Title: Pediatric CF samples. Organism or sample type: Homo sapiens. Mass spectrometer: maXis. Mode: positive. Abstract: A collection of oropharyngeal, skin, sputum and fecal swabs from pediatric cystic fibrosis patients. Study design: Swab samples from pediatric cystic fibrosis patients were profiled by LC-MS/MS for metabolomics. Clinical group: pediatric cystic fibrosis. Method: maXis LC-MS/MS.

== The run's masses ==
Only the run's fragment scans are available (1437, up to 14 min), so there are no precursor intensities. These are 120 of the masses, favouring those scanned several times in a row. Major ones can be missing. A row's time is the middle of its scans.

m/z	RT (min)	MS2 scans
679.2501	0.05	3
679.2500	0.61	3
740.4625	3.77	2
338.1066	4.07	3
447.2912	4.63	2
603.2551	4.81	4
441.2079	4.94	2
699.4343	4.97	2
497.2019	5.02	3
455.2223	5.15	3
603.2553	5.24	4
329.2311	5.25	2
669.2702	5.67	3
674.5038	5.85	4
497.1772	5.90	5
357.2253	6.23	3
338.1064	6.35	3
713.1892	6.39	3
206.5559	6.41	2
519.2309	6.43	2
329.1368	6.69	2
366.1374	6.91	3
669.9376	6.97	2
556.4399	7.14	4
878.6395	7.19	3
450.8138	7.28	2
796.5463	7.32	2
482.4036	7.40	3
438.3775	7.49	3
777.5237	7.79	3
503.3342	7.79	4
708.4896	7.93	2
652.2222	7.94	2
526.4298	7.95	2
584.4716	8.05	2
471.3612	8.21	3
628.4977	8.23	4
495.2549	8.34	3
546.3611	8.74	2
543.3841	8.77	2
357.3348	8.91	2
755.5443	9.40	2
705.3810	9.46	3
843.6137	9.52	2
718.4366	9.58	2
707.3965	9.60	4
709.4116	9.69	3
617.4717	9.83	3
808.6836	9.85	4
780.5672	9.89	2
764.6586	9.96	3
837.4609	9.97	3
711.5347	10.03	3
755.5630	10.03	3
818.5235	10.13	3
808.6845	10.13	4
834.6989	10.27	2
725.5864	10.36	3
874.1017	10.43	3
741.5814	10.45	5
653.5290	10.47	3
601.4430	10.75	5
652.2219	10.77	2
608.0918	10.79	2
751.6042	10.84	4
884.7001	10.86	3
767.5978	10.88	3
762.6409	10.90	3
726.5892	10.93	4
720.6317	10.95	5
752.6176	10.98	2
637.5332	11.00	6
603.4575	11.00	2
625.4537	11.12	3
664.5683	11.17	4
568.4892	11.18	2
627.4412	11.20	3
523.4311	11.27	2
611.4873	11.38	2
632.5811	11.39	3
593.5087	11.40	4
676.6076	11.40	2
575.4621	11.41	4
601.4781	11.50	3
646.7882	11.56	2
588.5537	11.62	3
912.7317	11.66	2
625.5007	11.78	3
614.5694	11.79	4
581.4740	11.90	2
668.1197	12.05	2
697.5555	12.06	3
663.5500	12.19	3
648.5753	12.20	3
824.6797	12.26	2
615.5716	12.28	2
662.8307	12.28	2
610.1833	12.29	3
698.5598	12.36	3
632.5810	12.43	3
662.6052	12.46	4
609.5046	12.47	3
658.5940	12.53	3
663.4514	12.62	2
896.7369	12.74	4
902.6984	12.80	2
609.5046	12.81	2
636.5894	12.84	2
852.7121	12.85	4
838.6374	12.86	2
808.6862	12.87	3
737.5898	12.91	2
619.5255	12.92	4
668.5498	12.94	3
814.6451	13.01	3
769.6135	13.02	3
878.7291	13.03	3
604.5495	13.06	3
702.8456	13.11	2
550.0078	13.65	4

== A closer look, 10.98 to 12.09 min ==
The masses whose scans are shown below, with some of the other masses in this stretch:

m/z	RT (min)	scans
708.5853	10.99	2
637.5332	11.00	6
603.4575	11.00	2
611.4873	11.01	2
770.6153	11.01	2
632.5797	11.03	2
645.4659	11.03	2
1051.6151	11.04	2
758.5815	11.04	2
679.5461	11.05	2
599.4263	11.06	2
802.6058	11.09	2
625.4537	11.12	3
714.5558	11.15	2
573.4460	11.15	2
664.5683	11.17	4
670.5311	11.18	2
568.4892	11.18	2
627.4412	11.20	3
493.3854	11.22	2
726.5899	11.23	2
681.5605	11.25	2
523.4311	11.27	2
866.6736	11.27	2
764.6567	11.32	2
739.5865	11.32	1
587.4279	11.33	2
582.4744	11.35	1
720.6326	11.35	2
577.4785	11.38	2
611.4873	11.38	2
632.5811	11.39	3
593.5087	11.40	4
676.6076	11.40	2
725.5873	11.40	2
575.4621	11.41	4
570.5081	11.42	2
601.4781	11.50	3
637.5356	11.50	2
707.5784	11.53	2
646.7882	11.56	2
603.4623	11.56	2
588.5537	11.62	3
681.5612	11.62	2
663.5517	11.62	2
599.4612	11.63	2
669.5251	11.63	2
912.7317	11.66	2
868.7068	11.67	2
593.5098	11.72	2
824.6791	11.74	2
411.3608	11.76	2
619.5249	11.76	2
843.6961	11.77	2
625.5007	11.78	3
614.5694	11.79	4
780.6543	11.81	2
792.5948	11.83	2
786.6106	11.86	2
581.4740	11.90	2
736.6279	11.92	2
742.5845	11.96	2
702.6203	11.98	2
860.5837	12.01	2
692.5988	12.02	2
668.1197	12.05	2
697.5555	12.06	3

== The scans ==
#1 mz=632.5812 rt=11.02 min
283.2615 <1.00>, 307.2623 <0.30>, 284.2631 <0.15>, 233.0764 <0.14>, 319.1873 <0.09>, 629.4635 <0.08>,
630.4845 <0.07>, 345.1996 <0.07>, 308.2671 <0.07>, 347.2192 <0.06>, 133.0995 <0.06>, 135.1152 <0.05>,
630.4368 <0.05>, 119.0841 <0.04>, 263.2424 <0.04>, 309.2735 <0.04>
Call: C37H78NO6+; most likely C37H74O6 as [M+NH4]+. No structure assigned. (p = 0.91). Likely class: Fatty Acyls. This scan alone may not settle the call.
Fragment ions:
  307.2623: C20H35O2+
  283.2615: C18H35O2+
Chance of each structure for C37H74O6 [M+NH4]+:
  CCCCCCCCCCCCCCCC(=O)OCCOCCOCCOCCOCCCCCCCCCCCCC (0.45)
  none of these (0.55)

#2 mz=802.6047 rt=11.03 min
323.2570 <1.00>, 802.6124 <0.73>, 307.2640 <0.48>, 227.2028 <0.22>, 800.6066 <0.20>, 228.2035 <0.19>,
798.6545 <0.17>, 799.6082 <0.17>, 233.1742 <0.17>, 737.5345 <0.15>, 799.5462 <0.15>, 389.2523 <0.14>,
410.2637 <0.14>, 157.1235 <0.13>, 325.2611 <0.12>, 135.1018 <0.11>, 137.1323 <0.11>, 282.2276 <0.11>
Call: Small ions: 137.1323 C10H17+, 135.1018 C6H15O3+.

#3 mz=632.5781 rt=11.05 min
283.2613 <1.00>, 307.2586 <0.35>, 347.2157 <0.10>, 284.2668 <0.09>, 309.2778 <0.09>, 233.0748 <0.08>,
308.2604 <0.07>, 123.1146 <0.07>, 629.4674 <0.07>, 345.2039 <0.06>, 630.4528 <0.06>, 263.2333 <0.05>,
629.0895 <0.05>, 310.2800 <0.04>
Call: C37H78NO6+; most likely C37H74O6 as [M+NH4]+. No structure assigned. (p = 0.91). Likely class: Fatty Acyls. This scan alone may not settle the call.
Fragment ions:
  309.2778: C20H37O2+
  283.2613: C18H35O2+
Chance of each structure for C37H74O6 [M+NH4]+:
  CCCCCCCCCCCCCCCC(=O)OCCOCCOCCOCCOCCCCCCCCCCCCC (0.45)
  none of these (0.55)

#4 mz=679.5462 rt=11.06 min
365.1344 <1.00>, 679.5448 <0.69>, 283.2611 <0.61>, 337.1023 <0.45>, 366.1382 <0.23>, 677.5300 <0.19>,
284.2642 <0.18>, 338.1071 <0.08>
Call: Candidate ion formulas, none certain: C39H76NaO7+ 0.30.

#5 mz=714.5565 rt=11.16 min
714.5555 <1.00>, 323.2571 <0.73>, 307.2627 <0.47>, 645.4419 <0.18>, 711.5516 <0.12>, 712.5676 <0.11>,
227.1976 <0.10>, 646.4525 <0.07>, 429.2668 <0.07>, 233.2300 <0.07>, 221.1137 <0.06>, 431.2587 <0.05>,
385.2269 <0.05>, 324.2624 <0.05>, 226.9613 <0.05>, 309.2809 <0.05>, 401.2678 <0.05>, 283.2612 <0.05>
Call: No annotation.

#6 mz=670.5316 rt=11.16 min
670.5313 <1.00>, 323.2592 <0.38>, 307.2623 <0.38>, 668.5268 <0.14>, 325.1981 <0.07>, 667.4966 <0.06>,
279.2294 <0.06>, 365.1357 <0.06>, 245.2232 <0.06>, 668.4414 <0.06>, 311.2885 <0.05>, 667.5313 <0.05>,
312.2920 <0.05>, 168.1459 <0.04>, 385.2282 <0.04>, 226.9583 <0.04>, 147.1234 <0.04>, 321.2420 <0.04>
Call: Small ions: 147.1234 C5H15N4O+.

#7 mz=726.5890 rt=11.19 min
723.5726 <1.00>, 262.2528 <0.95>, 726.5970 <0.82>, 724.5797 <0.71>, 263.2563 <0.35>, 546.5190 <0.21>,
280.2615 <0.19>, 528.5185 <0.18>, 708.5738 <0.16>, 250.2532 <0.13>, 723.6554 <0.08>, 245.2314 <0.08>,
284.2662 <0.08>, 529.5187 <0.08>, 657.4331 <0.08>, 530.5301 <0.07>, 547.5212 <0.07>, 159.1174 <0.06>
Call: Ion formula C42H80NO8+; adduct and structure open. This scan alone may not settle the call.

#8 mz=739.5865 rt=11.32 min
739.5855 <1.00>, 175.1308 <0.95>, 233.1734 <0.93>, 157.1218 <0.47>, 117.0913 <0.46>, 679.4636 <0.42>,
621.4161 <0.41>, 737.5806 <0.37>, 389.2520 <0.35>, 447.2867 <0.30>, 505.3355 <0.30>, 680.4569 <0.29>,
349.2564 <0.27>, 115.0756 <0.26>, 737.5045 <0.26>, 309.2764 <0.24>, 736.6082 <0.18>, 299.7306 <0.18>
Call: Small ions: 157.1218 C9H17O2+, 117.0913 C6H13O2+, 115.0756 C6H11O2+.

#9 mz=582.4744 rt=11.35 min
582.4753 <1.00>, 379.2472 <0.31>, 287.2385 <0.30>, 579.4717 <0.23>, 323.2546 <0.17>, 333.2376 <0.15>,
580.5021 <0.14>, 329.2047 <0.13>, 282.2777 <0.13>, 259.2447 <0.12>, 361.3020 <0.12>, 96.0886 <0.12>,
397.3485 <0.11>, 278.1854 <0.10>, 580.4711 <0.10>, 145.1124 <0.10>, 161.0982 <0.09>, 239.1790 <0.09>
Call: Not annotated.

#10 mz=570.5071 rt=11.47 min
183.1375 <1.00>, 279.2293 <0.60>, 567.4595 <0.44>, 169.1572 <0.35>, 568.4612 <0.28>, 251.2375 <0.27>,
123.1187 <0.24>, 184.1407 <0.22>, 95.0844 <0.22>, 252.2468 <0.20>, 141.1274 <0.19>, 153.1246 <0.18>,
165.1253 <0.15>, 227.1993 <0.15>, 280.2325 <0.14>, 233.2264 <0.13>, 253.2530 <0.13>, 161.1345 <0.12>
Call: Tentative composition C34H68NO5+.

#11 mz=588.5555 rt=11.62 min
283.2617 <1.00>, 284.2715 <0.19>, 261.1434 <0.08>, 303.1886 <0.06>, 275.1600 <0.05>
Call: C35H74NO5+; most likely C35H70O5 as [M+NH4]+. No structure assigned. (p = 0.83).
Fragment ions:
  283.2617: C18H35O2+
Chance of each structure for C35H70O5 [M+NH4]+:
  2-[2-(2-tridecoxyethoxy)ethoxy]ethyl hexadecanoate, CCCCCCCCCCCCCCCC(=O)OCCOCCOCCOCCCCCCCCCCCCC (0.52)
  none of these (0.48)

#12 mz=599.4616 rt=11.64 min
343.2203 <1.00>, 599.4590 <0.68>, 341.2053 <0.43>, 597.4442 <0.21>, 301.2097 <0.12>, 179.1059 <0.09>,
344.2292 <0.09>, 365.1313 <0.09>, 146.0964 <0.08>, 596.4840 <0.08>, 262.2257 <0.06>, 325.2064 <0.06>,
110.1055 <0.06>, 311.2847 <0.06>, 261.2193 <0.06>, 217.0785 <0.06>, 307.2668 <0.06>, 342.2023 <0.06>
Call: Candidate ion formulas, none certain: C33H63N2O7+ 0.33. Small ions: 146.0964 C10H12N+.

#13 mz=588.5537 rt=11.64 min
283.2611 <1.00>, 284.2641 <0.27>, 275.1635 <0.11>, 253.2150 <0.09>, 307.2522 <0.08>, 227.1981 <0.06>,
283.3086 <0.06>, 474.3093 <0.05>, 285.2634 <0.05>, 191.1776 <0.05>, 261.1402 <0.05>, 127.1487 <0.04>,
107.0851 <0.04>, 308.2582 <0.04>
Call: C35H74NO5+; most likely C35H70O5 as [M+NH4]+. No structure assigned. (p = 0.84).
Fragment ions:
  308.2582: C19H34NO2+
  283.2611: C18H35O2+
  253.2150: C16H29O2+
  127.1487: C9H19+
  107.0851: C8H11+
Chance of each structure for C35H70O5 [M+NH4]+:
  2-[2-(2-tridecoxyethoxy)ethoxy]ethyl hexadecanoate, CCCCCCCCCCCCCCCC(=O)OCCOCCOCCOCCCCCCCCCCCCC (0.52)
  none of these (0.48)

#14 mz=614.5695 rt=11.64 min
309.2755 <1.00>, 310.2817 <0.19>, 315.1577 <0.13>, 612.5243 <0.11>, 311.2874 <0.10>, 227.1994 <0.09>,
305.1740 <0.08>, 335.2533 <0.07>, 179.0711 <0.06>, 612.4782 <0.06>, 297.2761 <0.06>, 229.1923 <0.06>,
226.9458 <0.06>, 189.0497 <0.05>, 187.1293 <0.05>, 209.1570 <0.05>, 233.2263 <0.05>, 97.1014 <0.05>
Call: Tentative composition C37H76NO5+. This scan alone may not settle the call. Much of the strong signal is not assigned to this ion.

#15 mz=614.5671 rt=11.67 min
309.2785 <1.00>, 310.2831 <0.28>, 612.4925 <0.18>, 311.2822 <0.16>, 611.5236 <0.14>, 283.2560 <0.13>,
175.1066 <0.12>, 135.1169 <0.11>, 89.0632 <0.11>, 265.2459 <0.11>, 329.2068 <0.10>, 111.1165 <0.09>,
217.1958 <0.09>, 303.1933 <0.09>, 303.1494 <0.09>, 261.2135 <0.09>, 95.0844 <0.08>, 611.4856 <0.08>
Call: Tentative composition C37H76NO5+. This scan alone may not settle the call.

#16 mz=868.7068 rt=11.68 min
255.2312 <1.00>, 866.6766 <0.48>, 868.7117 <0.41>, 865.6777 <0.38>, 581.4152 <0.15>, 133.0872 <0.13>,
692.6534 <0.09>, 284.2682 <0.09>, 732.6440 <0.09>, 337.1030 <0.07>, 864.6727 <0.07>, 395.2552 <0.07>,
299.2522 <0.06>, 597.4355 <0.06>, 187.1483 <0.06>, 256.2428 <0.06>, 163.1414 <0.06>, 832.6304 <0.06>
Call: Unknown.

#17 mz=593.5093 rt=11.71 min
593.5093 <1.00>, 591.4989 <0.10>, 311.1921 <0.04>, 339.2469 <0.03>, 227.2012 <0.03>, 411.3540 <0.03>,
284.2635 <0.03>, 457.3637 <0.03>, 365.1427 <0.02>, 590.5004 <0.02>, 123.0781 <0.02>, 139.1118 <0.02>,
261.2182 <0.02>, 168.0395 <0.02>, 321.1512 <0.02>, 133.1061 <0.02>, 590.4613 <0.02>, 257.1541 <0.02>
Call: Tentative composition C35H70NaO5+. Another ion of the same compound would help confirm this.

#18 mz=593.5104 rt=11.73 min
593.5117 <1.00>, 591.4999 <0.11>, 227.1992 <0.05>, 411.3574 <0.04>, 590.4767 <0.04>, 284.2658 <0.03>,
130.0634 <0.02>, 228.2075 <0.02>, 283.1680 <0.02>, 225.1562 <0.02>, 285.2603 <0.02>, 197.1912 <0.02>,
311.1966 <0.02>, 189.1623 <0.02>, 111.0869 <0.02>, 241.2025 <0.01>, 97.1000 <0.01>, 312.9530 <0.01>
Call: Tentative composition C35H70NaO5+. Another ion of the same compound would help confirm this.

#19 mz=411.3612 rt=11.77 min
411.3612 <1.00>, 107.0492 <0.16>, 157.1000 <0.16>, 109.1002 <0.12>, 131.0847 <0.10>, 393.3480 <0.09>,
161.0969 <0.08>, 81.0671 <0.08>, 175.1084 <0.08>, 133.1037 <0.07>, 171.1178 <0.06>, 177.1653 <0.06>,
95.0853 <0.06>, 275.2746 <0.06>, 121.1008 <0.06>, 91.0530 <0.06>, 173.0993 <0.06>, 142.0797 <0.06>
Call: Ion formula C29H47O+; adduct and structure open.

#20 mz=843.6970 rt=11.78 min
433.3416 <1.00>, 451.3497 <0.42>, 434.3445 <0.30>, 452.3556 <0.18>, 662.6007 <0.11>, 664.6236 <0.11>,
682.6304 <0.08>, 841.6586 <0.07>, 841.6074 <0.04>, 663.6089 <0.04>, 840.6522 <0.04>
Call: Tentative composition C58H92NaO2+. (p = 0.85).
Fragment ions:
  663.6089: C46H79O2+ (loss of C12H13Na)
  662.6007: C46H78O2+•
  433.3416: C29H46NaO+

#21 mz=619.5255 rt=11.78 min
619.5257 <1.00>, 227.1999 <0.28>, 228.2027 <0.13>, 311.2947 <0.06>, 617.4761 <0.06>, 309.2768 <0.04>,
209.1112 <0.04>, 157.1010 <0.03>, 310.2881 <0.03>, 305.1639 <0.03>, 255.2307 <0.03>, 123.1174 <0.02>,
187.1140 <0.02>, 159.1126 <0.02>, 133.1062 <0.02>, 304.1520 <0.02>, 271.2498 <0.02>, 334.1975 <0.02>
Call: Tentative composition C37H72NaO5+. Another ion of the same compound would help confirm this. (p = 0.76).
Fragment ions:
  619.5257: precursor
  311.2947: C20H39O2+
  255.2307: C16H31O2+
  227.1999: C14H27O2+
  157.1010: C12H13+
  123.1174: C9H15+

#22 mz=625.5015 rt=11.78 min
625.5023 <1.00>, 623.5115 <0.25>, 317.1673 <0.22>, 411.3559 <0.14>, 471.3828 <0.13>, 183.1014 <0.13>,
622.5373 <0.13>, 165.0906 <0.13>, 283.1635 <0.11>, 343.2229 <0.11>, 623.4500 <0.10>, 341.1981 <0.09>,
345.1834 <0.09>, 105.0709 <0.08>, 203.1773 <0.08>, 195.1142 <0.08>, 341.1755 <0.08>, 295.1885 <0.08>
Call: Tentative composition C35H70NaO7+. Another ion of the same compound would help confirm this.

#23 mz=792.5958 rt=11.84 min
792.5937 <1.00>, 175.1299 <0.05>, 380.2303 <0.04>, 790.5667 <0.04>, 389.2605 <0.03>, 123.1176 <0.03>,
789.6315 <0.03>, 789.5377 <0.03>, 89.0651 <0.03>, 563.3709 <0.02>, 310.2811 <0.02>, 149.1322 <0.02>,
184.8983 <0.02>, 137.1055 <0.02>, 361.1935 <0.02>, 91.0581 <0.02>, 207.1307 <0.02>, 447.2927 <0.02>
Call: Ion formula C44H83NNaO9+; adduct and structure open. Another ion of the same compound would help confirm this.

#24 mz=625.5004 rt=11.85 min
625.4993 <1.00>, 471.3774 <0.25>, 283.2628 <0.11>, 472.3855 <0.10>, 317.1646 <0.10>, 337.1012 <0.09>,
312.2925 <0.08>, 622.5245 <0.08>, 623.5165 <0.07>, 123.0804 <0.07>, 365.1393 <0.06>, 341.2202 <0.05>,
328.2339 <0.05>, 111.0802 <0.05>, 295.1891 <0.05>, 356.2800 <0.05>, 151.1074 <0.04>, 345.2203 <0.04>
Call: Tentative composition C35H70NaO7+. Another ion of the same compound would help confirm this.

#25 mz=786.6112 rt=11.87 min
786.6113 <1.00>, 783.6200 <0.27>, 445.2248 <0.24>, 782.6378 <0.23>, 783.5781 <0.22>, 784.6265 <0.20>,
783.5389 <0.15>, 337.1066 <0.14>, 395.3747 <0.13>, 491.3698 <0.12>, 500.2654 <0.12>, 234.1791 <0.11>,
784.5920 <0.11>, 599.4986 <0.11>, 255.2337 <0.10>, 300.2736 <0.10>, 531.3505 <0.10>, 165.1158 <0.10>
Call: Not annotated.

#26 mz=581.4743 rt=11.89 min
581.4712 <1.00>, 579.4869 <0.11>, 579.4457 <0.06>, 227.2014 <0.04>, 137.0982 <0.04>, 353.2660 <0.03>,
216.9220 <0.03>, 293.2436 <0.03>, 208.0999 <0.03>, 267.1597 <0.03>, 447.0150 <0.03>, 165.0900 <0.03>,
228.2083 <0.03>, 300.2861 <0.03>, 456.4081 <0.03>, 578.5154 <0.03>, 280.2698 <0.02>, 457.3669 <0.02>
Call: Tentative composition C33H66NaO6+. Another ion of the same compound would help confirm this.

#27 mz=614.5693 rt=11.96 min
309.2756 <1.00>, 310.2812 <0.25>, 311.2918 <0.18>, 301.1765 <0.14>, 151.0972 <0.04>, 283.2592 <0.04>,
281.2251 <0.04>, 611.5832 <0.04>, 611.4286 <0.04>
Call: Tentative composition C37H76NO5+. This scan alone may not settle the call. Much of the strong signal is not assigned to this ion.

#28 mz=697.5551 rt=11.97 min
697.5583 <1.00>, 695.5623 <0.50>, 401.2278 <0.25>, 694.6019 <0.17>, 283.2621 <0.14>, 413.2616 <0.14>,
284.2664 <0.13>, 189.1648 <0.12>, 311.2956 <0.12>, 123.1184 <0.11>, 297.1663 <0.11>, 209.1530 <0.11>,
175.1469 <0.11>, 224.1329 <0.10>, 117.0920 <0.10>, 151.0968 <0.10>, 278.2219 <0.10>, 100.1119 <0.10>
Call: Small ions: 100.1119 C6H14N+.

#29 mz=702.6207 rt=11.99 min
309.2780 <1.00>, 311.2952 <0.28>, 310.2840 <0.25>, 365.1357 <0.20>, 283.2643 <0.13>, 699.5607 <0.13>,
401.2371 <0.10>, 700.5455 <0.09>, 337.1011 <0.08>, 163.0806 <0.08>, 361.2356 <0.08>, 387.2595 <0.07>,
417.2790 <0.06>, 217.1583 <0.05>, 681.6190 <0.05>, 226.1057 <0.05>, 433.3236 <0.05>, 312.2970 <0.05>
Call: Candidate ion formulas, none certain: C41H84NO7+ 0.65. If C41H84NO7+: assigned ions: 311.2952 C20H39O2+, 309.2780 C20H37O2+, 226.1057 C11H16NO4+, 217.1583 C15H21O+.

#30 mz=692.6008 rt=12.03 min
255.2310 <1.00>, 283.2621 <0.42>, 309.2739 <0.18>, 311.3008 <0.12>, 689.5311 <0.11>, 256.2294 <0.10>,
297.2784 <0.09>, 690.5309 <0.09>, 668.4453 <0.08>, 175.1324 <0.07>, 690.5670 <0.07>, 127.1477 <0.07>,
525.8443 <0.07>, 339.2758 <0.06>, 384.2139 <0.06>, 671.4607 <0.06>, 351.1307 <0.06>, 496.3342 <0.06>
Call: Candidate ion formulas, none certain: C39H82NO8+ 0.27. Small ions: 127.1477 C9H19+.

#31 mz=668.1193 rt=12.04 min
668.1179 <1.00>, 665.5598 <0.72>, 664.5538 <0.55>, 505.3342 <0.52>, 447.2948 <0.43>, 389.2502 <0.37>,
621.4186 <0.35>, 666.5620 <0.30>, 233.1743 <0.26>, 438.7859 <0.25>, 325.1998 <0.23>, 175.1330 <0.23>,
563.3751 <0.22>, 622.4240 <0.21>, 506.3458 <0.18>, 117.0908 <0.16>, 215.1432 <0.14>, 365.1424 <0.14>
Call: Small ions: 117.0908 C6H13O2+.

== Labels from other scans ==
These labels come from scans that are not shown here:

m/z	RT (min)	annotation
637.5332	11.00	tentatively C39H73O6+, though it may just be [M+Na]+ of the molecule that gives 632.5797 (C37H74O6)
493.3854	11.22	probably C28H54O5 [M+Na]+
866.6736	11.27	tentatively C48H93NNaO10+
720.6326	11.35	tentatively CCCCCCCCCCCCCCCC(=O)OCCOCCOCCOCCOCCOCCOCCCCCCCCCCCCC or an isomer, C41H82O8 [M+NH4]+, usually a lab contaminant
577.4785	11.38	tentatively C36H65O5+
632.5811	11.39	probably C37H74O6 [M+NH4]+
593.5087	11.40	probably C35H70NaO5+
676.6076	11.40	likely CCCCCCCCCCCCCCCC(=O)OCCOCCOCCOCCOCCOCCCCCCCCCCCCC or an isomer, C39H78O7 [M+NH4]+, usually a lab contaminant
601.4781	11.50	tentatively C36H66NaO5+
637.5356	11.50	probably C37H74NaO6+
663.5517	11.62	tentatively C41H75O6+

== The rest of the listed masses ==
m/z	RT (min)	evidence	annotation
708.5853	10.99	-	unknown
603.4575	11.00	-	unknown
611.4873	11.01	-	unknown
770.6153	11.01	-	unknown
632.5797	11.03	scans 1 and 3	probably C37H74O6 [M+NH4]+
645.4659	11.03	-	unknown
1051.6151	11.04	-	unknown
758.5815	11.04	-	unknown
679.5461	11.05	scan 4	unknown
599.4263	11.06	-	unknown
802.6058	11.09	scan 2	unknown
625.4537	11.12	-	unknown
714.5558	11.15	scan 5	unknown
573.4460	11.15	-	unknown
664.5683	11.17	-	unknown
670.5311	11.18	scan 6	unknown
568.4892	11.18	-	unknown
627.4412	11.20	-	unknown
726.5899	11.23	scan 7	probably C42H80NO8+
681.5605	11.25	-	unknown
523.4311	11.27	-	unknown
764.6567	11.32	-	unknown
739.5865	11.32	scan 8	unknown
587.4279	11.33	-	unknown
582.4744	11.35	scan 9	unknown
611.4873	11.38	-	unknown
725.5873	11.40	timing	probably [M+Na]+ of the molecule that gives 720.6326 (C41H82O8), usually a lab contaminant
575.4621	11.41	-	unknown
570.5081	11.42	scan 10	tentatively C34H68NO5+
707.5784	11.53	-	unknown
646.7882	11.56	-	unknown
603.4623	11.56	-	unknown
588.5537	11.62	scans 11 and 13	probably C35H70O5 [M+NH4]+
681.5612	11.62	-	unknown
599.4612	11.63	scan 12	unknown
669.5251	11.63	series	probably an ethoxylated polymer, in a series with steps of C2H4O
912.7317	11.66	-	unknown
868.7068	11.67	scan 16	unknown
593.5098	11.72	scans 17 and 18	tentatively C35H70NaO5+
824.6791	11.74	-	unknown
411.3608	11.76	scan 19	probably C29H47O+
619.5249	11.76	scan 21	tentatively C37H72NaO5+
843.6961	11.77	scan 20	tentatively C58H92NaO2+
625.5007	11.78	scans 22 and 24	tentatively C35H70NaO7+, in a PEG-type series, so probably a contaminant
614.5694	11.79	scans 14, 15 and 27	tentatively C37H76NO5+ (the spectrum may be mixed)
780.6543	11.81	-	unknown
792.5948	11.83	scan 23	probably C44H83NNaO9+
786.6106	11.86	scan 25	unknown
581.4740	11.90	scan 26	tentatively C33H66NaO6+, in a PEG-type series, so probably a contaminant
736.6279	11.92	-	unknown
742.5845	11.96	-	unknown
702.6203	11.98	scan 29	unknown
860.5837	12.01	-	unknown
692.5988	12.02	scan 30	unknown
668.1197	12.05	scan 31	unknown
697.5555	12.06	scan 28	unknown

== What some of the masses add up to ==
- At 11.35 min, 2 masses probably come from one molecule, tentatively CCCCCCCCCCCCCCCC(=O)OCCOCCOCCOCCOCCOCCOCCCCCCCCCCCCC or an isomer (C41H82O8), usually a lab contaminant: 720.6326 [M+NH4]+ and 725.5873 [M+Na]+.